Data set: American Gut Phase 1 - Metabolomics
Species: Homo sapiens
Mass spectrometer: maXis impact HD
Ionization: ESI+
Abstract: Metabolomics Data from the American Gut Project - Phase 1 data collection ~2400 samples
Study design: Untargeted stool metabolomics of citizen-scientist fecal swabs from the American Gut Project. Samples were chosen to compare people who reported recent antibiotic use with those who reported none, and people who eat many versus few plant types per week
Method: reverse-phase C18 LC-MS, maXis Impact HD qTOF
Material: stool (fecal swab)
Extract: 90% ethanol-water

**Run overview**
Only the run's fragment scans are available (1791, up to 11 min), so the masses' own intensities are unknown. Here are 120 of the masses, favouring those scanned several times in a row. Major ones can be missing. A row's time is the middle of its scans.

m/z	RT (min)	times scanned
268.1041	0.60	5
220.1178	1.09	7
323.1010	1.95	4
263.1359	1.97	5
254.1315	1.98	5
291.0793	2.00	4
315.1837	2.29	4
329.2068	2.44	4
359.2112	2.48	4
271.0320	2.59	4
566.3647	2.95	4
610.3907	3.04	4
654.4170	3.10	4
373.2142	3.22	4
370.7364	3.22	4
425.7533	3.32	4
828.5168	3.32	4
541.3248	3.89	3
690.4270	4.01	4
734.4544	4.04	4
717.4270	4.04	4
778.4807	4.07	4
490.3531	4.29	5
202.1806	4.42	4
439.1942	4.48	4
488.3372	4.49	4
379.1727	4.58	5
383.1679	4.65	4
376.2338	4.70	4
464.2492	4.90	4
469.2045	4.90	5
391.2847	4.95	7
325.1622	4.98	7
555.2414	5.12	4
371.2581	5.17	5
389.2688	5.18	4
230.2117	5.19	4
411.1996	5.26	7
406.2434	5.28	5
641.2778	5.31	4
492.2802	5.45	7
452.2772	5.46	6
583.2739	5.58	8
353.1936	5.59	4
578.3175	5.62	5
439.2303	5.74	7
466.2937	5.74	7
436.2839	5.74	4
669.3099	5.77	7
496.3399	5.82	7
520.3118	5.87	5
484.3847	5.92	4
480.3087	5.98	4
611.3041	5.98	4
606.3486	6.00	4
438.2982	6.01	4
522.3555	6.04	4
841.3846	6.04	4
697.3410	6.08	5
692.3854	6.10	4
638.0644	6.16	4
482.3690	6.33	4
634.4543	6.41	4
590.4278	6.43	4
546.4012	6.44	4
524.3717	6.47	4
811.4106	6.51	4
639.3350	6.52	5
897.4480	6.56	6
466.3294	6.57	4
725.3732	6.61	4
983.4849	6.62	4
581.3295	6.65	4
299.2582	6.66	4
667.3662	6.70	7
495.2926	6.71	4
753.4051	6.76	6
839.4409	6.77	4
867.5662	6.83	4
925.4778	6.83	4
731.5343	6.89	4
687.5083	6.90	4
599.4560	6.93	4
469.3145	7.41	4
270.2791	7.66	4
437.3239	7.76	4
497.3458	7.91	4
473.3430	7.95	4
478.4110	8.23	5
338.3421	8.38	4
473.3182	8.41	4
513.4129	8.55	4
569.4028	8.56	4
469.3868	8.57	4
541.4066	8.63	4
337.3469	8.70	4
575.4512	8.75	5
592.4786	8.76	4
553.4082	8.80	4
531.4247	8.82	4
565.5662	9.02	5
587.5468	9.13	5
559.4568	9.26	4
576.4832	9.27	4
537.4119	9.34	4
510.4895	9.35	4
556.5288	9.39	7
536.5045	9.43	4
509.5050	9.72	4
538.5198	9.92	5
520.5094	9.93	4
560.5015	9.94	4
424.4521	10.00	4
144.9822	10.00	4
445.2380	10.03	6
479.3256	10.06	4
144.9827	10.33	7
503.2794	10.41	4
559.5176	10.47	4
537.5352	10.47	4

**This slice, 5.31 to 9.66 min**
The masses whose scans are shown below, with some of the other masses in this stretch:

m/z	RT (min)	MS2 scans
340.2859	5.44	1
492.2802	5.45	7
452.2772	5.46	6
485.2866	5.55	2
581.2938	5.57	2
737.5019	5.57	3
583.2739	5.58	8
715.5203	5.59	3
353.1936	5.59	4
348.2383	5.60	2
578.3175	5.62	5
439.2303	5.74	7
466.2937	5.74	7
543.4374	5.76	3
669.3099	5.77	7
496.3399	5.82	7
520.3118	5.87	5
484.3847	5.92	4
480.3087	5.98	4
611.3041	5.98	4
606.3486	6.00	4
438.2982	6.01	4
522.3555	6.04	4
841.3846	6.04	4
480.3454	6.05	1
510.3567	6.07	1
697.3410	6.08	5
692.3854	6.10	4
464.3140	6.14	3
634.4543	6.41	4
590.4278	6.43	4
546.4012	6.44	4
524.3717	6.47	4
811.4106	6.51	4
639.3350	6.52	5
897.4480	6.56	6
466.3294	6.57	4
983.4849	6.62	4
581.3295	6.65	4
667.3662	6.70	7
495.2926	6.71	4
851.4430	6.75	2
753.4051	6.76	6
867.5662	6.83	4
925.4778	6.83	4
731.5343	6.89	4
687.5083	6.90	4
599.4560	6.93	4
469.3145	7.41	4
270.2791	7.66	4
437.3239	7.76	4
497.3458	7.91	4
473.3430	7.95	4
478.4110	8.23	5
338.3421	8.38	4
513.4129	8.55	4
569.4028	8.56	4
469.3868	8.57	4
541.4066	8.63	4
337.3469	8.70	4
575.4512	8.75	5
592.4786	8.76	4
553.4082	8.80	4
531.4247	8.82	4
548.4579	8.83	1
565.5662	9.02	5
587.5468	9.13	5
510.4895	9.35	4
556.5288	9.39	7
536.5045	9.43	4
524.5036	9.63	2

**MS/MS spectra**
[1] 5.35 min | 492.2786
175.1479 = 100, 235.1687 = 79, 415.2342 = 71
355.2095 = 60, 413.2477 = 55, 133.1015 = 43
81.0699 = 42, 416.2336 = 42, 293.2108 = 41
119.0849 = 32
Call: The ion is C23H42NO10+. (p = 0.94).
Peak assignments: 81.0699: C6H9+; 119.0849: C9H11+; 175.1479: C13H19+; 235.1687: C15H23O2+; 293.2108: C18H29O3+; 355.2095: C19H31O6+; 415.2342: C21H35O8+ (loss of C2H7NO2)

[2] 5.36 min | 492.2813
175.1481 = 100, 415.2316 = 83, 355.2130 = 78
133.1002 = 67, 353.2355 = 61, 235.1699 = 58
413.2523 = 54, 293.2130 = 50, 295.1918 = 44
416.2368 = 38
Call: The ion is C23H42NO10+. A better scan would help confirm this. (p = 0.92).
Peak assignments: 175.1481: C13H19+; 235.1699: C15H23O2+; 293.2130: C21H27N+•; 295.1918: C20H25NO+•; 413.2523: C22H37O7+ (loss of CH5NO3); 415.2316: C21H35O8+ (loss of C2H7NO2)

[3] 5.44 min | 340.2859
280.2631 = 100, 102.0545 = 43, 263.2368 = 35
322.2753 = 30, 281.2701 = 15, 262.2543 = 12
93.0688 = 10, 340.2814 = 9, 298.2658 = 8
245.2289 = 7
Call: The ion is C20H38NO3+. (p = 1.00).
Peak assignments: 93.0688: C7H9+; 102.0545: C4H8NO2+; 263.2368: C18H31O+ (loss of C2H7NO2); 280.2631: C18H34NO+ (loss of C2H4O2); 322.2753: C20H36NO2+ (loss of H2O); 340.2814: precursor
Structure candidates for C20H37NO3 [M+H]+, most likely first: N-[(E,2S)-1-hydroxy-3-oxooctadec-4-en-2-yl]acetamide, CCCCCCCCCCCCCC=CC(=O)C(CO)NC(C)=O: 33%; other: 67%

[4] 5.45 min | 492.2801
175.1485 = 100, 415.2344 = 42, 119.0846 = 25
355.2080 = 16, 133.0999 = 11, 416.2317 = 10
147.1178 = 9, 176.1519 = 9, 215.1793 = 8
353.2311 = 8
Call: C23H42NO10+; most likely C23H38O10 as [M+NH4]+. No structure assigned. (p = 0.84). Class: Carboxylic acids and derivatives.
Peak assignments: 119.0846: C9H11+; 175.1485: C13H19+; 215.1793: C16H23+; 353.2311: C20H33O5+; 415.2344: C21H35O8+ (loss of C2H7NO2)
Structure candidates for C23H38O10 [M+NH4]+, most likely first: (4,6,7,9-tetraacetyloxy-5-propyldecan-2-yl) acetate, CCCC(C(CC(C)OC(C)=O)OC(C)=O)C(OC(C)=O)C(CC(C)OC(C)=O)OC(C)=O: 9%; CCCC(CC(CC(CC(CC(C)OC(C)=O)OC(C)=O)OC(C)=O)OC(C)=O)OC(C)=O (in silico): 5%; other: 86%

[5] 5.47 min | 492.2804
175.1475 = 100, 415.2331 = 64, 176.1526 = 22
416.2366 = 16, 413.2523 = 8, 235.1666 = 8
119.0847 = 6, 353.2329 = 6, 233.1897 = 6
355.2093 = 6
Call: C23H42NO10+; most likely C23H38O10 as [M+NH4]+. No structure assigned. (p = 0.86). Class: Carboxylic acids and derivatives.
Peak assignments: 119.0847: C9H11+; 175.1475: C13H19+; 233.1897: C16H25O+; 353.2329: C20H33O5+; 355.2093: C19H31O6+; 413.2523: C22H37O7+ (loss of CH5NO3); 415.2331: C21H35O8+ (loss of C2H7NO2)
Structure candidates for C23H38O10 [M+NH4]+, most likely first: (4,6,7,9-tetraacetyloxy-5-propyldecan-2-yl) acetate, CCCC(C(CC(C)OC(C)=O)OC(C)=O)C(OC(C)=O)C(CC(C)OC(C)=O)OC(C)=O: 9%; CCCC(CC(CC(CC(CC(C)OC(C)=O)OC(C)=O)OC(C)=O)OC(C)=O)OC(C)=O (in silico): 5%; other: 86%

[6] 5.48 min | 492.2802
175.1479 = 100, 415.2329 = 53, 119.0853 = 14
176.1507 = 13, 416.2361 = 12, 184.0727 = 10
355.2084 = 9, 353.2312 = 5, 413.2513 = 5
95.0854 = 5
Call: C23H42NO10+; most likely C23H38O10 as [M+NH4]+. No structure assigned. (p = 0.86). Class: Carboxylic acids and derivatives.
Peak assignments: 95.0854: C7H11+; 119.0853: C9H11+; 175.1479: C13H19+; 353.2312: C20H33O5+; 413.2513: C22H37O7+ (loss of CH5NO3); 415.2329: C21H35O8+ (loss of C2H7NO2)
Structure candidates for C23H38O10 [M+NH4]+, most likely first: (4,6,7,9-tetraacetyloxy-5-propyldecan-2-yl) acetate, CCCC(C(CC(C)OC(C)=O)OC(C)=O)C(OC(C)=O)C(CC(C)OC(C)=O)OC(C)=O: 9%; CCCC(CC(CC(CC(CC(C)OC(C)=O)OC(C)=O)OC(C)=O)OC(C)=O)OC(C)=O (in silico): 5%; other: 86%

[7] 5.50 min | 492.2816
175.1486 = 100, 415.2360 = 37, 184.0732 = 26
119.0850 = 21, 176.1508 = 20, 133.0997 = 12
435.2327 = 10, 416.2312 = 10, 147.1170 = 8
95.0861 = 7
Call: C23H42NO10+; most likely C23H38O10 as [M+NH4]+. No structure assigned. A better scan would help confirm this. (p = 0.87).
Peak assignments: 95.0861: C7H11+; 119.0850: C9H11+; 147.1170: C11H15+; 175.1486: C13H19+

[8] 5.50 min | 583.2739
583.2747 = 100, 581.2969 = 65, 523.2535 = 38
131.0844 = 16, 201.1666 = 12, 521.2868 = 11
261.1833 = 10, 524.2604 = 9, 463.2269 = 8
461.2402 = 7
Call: Ion formula probably C27H44NaO12+. A better scan would help confirm this.

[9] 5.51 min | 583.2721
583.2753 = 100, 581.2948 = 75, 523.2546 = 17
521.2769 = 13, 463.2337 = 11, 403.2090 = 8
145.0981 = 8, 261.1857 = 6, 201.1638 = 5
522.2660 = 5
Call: Ion formula probably C27H44NaO12+. A better scan would help confirm this.

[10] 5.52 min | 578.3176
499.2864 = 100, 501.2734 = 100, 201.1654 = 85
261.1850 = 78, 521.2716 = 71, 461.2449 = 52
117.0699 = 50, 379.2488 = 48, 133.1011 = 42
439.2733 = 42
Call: Ion formula probably C27H48NO12+. A better scan would help confirm this.

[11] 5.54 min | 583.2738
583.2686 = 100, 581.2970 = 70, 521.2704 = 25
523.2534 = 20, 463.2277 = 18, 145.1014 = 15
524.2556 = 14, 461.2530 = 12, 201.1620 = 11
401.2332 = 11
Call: Ion formula probably C27H44NaO12+. (p = 0.53).
Peak assignments: 145.1014: C11H13+; 401.2332: C24H33O5+; 463.2277: C23H36NaO8+; 521.2704: C26H42NaO9+ (loss of CH2O3); 524.2556: C25H41NaO10+•; 583.2686: precursor

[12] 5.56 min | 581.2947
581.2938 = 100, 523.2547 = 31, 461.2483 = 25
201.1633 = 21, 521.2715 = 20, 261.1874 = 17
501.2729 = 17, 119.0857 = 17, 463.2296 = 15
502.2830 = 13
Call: Ion formula probably C28H46NaO11+. A better scan would help confirm this.

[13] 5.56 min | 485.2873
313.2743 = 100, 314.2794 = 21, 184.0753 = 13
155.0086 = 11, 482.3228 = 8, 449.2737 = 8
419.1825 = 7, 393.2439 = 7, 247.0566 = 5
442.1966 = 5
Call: Probably LPG 16:0, C22H45O9P, as [M+H]+. (p = 0.80).
Peak assignments: 247.0566: C6H16O8P+; 313.2743: C19H37O3+

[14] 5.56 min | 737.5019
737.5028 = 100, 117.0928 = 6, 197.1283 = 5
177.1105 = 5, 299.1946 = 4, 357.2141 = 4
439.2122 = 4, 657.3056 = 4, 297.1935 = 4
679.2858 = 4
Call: Ion formula probably C36H74NaO13+. This ion alone may not settle the call.

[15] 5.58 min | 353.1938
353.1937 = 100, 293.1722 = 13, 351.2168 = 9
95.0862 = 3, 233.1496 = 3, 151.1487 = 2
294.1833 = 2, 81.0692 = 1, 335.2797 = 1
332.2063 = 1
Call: Ion formula probably C17H30NaO6+. (p = 0.83).
Peak assignments: 81.0692: C6H9+; 95.0862: C7H11+; 151.1487: C11H19+; 233.1496: C13H22NaO2+; 293.1722: C15H26NaO4+ (loss of C2H4O2); 294.1833: C17H26O4+•; 353.1937: precursor

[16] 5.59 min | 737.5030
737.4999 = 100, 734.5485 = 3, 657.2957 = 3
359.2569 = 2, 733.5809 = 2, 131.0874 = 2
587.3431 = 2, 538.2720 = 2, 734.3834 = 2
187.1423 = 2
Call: Ion formula probably C36H74NaO13+. This ion alone may not settle the call.

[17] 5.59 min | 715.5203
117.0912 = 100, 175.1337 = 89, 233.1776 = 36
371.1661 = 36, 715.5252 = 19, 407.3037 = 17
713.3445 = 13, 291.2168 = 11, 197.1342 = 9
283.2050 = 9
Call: Likely PPG (12), CC(O)COC(C)COC(C)COC(C)COC(C)COC(C)COC(C)COC(C)COC(C)COC(C)COC(C)COC(C)CO (C36H74O13, [M+H]+).

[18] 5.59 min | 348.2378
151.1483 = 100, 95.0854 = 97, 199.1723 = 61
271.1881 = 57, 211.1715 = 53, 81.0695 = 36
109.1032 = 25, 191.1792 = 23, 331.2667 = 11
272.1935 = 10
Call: C17H34NO6+; most likely C17H30O6 as [M+NH4]+. No structure assigned. A better scan would help confirm this. (p = 0.91).
Peak assignments: 81.0695: C6H9+; 95.0854: C7H11+; 151.1483: C11H19+; 191.1792: C14H23+
Structure candidates for C17H30O6 [M+NH4]+, most likely first: (3,7-diacetyloxy-2,8-dimethylnonan-5-yl) acetate, CC(=O)OC(CC(OC(C)=O)C(C)C)CC(OC(C)=O)C(C)C: 10%; 2,2-bis(acetyloxymethyl)nonyl acetate, CCCCCCCC(COC(C)=O)(COC(C)=O)COC(C)=O: 4%; other: 86%

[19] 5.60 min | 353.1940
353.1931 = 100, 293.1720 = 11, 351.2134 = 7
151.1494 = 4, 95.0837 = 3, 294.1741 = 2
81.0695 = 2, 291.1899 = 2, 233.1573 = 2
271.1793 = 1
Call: Appears at about the same time as scan 18, and the two masses fit one molecule, C17H30O6, as [M+NH4]+ there and [M+Na]+ here. That would make the ion C17H30NaO6+.

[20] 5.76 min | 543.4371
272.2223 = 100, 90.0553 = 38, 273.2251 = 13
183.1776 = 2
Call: The ion is C30H59N2O6+. (p = 0.99). Class: Carboxylic acids and derivatives.
Peak assignments: 90.0553: C3H8NO2+; 272.2223: C15H30NO3+

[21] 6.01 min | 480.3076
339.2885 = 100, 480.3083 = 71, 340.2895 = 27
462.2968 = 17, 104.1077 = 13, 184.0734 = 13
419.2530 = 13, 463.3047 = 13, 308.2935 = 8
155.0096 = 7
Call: The ion is C23H47NO7P+. (p = 1.00). Class: Glycerophospholipids.
Peak assignments: 104.1077: C5H14NO+; 155.0096: C3H8O5P+; 184.0734: C5H15NO4P+; 308.2935: C20H38NO+; 339.2885: C21H39O3+; 419.2530: C21H40O6P+ (loss of C2H7NO); 462.2968: C23H45NO6P+ (loss of H2O); 480.3083: precursor

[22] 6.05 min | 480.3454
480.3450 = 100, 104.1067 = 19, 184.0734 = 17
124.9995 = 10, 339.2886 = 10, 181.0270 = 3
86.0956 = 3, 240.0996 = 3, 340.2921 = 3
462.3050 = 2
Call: C24H51NO6P+; most likely C24H50NO6P as [M+H]+. No structure assigned. (p = 0.95). Class: Glycerophospholipids.
Peak assignments: 86.0956: C5H12N+; 104.1067: C5H14NO+; 124.9995: C2H6O4P+; 184.0734: C5H15NO4P+; 240.0996: C8H19NO5P+; 339.2886: C21H39O3+; 480.3450: precursor

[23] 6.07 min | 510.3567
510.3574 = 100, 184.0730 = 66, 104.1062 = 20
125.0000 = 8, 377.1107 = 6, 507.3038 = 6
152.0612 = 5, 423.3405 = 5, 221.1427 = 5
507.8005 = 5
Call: Fragments are those of a lysophosphatidylcholine. Mass fits LPC 17:0, C25H52NO7P, as [M+H]+.
Peak assignments: 104.1062: C5H14NO+; 125.0000: C2H6O4P+; 184.0730: C5H15NO4P+; 510.3574: precursor

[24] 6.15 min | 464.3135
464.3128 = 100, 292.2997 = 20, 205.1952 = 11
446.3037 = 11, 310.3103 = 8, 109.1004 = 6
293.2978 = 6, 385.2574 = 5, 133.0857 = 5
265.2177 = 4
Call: The ion is C23H47NO6P+. (p = 0.98).
Peak assignments: 109.1004: C8H13+; 205.1952: C15H25+; 292.2997: C20H38N+; 310.3103: C20H40NO+; 446.3037: C23H45NO5P+ (loss of H2O); 464.3128: precursor

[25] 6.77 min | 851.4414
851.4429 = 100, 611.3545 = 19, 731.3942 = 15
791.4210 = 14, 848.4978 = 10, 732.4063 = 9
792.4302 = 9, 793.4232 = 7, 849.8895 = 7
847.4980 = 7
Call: Ion formula probably C42H68NaO16+. (p = 0.59).
Peak assignments: 611.3545: C34H52NaO8+; 792.4302: C42H64O14+•; 851.4429: precursor

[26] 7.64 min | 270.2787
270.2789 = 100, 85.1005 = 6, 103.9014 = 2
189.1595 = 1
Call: The ion is C17H36NO+. (p = 0.98).
Peak assignments: 85.1005: C6H13+; 270.2789: precursor

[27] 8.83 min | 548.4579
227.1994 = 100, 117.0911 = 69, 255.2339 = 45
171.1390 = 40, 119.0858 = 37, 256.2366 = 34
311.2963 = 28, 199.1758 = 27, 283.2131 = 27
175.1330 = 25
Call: By mass alone: 119.0858 C9H11+, 117.0911 C6H13O2+.

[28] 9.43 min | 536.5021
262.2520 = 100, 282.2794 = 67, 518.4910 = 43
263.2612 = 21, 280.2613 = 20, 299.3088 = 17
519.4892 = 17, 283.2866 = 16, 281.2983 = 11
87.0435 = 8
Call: The ion is C34H66NO3+. (p = 1.00). Class: Sphingolipids.
Peak assignments: 87.0435: C4H7O2+; 262.2520: C18H32N+; 280.2613: C18H34NO+; 282.2794: C18H36NO+; 518.4910: C34H64NO2+ (loss of H2O)

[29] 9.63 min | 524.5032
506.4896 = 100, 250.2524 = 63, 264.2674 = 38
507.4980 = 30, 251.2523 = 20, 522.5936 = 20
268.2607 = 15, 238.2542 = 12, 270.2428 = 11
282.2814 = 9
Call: C33H66NO3+; most likely C33H65NO3 as [M+H]+. No structure assigned. (p = 0.96). Class: Sphingolipids.
Peak assignments: 250.2524: C17H32N+; 264.2674: C18H34N+; 270.2428: C16H32NO2+; 506.4896: C33H64NO2+ (loss of H2O)

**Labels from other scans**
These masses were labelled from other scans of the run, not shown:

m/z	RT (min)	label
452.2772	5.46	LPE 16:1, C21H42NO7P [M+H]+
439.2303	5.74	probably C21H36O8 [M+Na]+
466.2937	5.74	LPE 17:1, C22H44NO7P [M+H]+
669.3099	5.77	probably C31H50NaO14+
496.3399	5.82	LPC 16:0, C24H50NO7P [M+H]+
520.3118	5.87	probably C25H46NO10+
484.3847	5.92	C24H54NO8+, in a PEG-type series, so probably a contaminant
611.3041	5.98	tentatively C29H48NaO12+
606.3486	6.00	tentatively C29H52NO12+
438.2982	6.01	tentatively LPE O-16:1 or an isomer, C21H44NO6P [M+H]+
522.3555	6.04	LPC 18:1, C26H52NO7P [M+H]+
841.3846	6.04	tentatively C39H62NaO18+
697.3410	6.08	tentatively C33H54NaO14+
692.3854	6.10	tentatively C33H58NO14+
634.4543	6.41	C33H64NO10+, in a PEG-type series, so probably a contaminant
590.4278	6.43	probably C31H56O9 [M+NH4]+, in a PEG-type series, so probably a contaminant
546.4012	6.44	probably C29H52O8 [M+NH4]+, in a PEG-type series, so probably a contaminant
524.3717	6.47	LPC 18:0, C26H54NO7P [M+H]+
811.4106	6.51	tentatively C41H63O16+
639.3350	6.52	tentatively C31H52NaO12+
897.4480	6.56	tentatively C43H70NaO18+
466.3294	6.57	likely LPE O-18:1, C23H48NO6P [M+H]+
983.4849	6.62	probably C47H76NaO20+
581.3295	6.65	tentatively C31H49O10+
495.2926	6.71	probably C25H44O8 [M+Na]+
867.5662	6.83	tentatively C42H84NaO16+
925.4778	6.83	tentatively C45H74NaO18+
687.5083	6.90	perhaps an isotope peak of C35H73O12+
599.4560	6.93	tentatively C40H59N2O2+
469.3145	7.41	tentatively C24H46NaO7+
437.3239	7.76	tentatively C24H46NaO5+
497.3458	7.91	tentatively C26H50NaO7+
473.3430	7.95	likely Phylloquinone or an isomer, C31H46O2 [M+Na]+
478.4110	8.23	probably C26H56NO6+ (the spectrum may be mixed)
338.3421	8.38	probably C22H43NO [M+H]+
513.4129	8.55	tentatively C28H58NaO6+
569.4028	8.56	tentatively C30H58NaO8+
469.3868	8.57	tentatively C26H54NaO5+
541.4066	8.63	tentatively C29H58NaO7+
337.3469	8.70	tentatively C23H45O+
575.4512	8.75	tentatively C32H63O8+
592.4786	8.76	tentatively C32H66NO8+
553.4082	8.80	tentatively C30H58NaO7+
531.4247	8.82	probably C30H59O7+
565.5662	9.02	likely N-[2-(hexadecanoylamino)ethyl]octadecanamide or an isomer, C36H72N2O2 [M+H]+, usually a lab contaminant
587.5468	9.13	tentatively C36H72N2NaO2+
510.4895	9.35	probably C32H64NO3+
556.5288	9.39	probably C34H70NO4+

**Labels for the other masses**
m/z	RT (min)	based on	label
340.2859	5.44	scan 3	C20H38NO3+
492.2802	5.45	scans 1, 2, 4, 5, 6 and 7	probably C23H38O10 [M+NH4]+
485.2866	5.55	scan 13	likely LPG 16:0, C22H45O9P [M+H]+
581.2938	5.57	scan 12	tentatively C28H46NaO11+
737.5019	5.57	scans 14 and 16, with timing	probably [M+Na]+ of the molecule that gives 715.5203 (likely PPG (12)), usually a lab contaminant
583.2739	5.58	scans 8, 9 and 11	tentatively C27H44NaO12+
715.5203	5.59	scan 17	likely PPG (12), C36H74O13 [M+H]+, usually a lab contaminant
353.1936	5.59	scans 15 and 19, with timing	probably [M+Na]+ of the molecule that gives 348.2383 (C17H30O6)
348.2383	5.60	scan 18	probably C17H30O6 [M+NH4]+
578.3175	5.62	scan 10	tentatively C27H48NO12+
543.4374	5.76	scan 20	C30H59N2O6+
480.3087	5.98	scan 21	C23H47NO7P+
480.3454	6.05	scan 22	probably C24H50NO6P [M+H]+
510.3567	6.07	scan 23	LPC 17:0, C25H52NO7P [M+H]+
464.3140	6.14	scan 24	C23H47NO6P+
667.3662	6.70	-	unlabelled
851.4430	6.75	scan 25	tentatively C42H68NaO16+
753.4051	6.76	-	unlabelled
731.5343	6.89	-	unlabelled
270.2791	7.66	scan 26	C17H36NO+
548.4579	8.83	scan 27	unlabelled
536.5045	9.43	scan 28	C34H66NO3+
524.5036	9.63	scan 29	probably C33H65NO3 [M+H]+

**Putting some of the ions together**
- At 5.59 min, 2 masses probably come from one molecule, likely PPG (12) (C36H74O13), usually a lab contaminant: 715.5203 [M+H]+ and 737.5019 [M+Na]+.
- At 5.60 min, 2 masses probably come from one molecule, C17H30O6: 348.2383 [M+NH4]+ and 353.1936 [M+Na]+.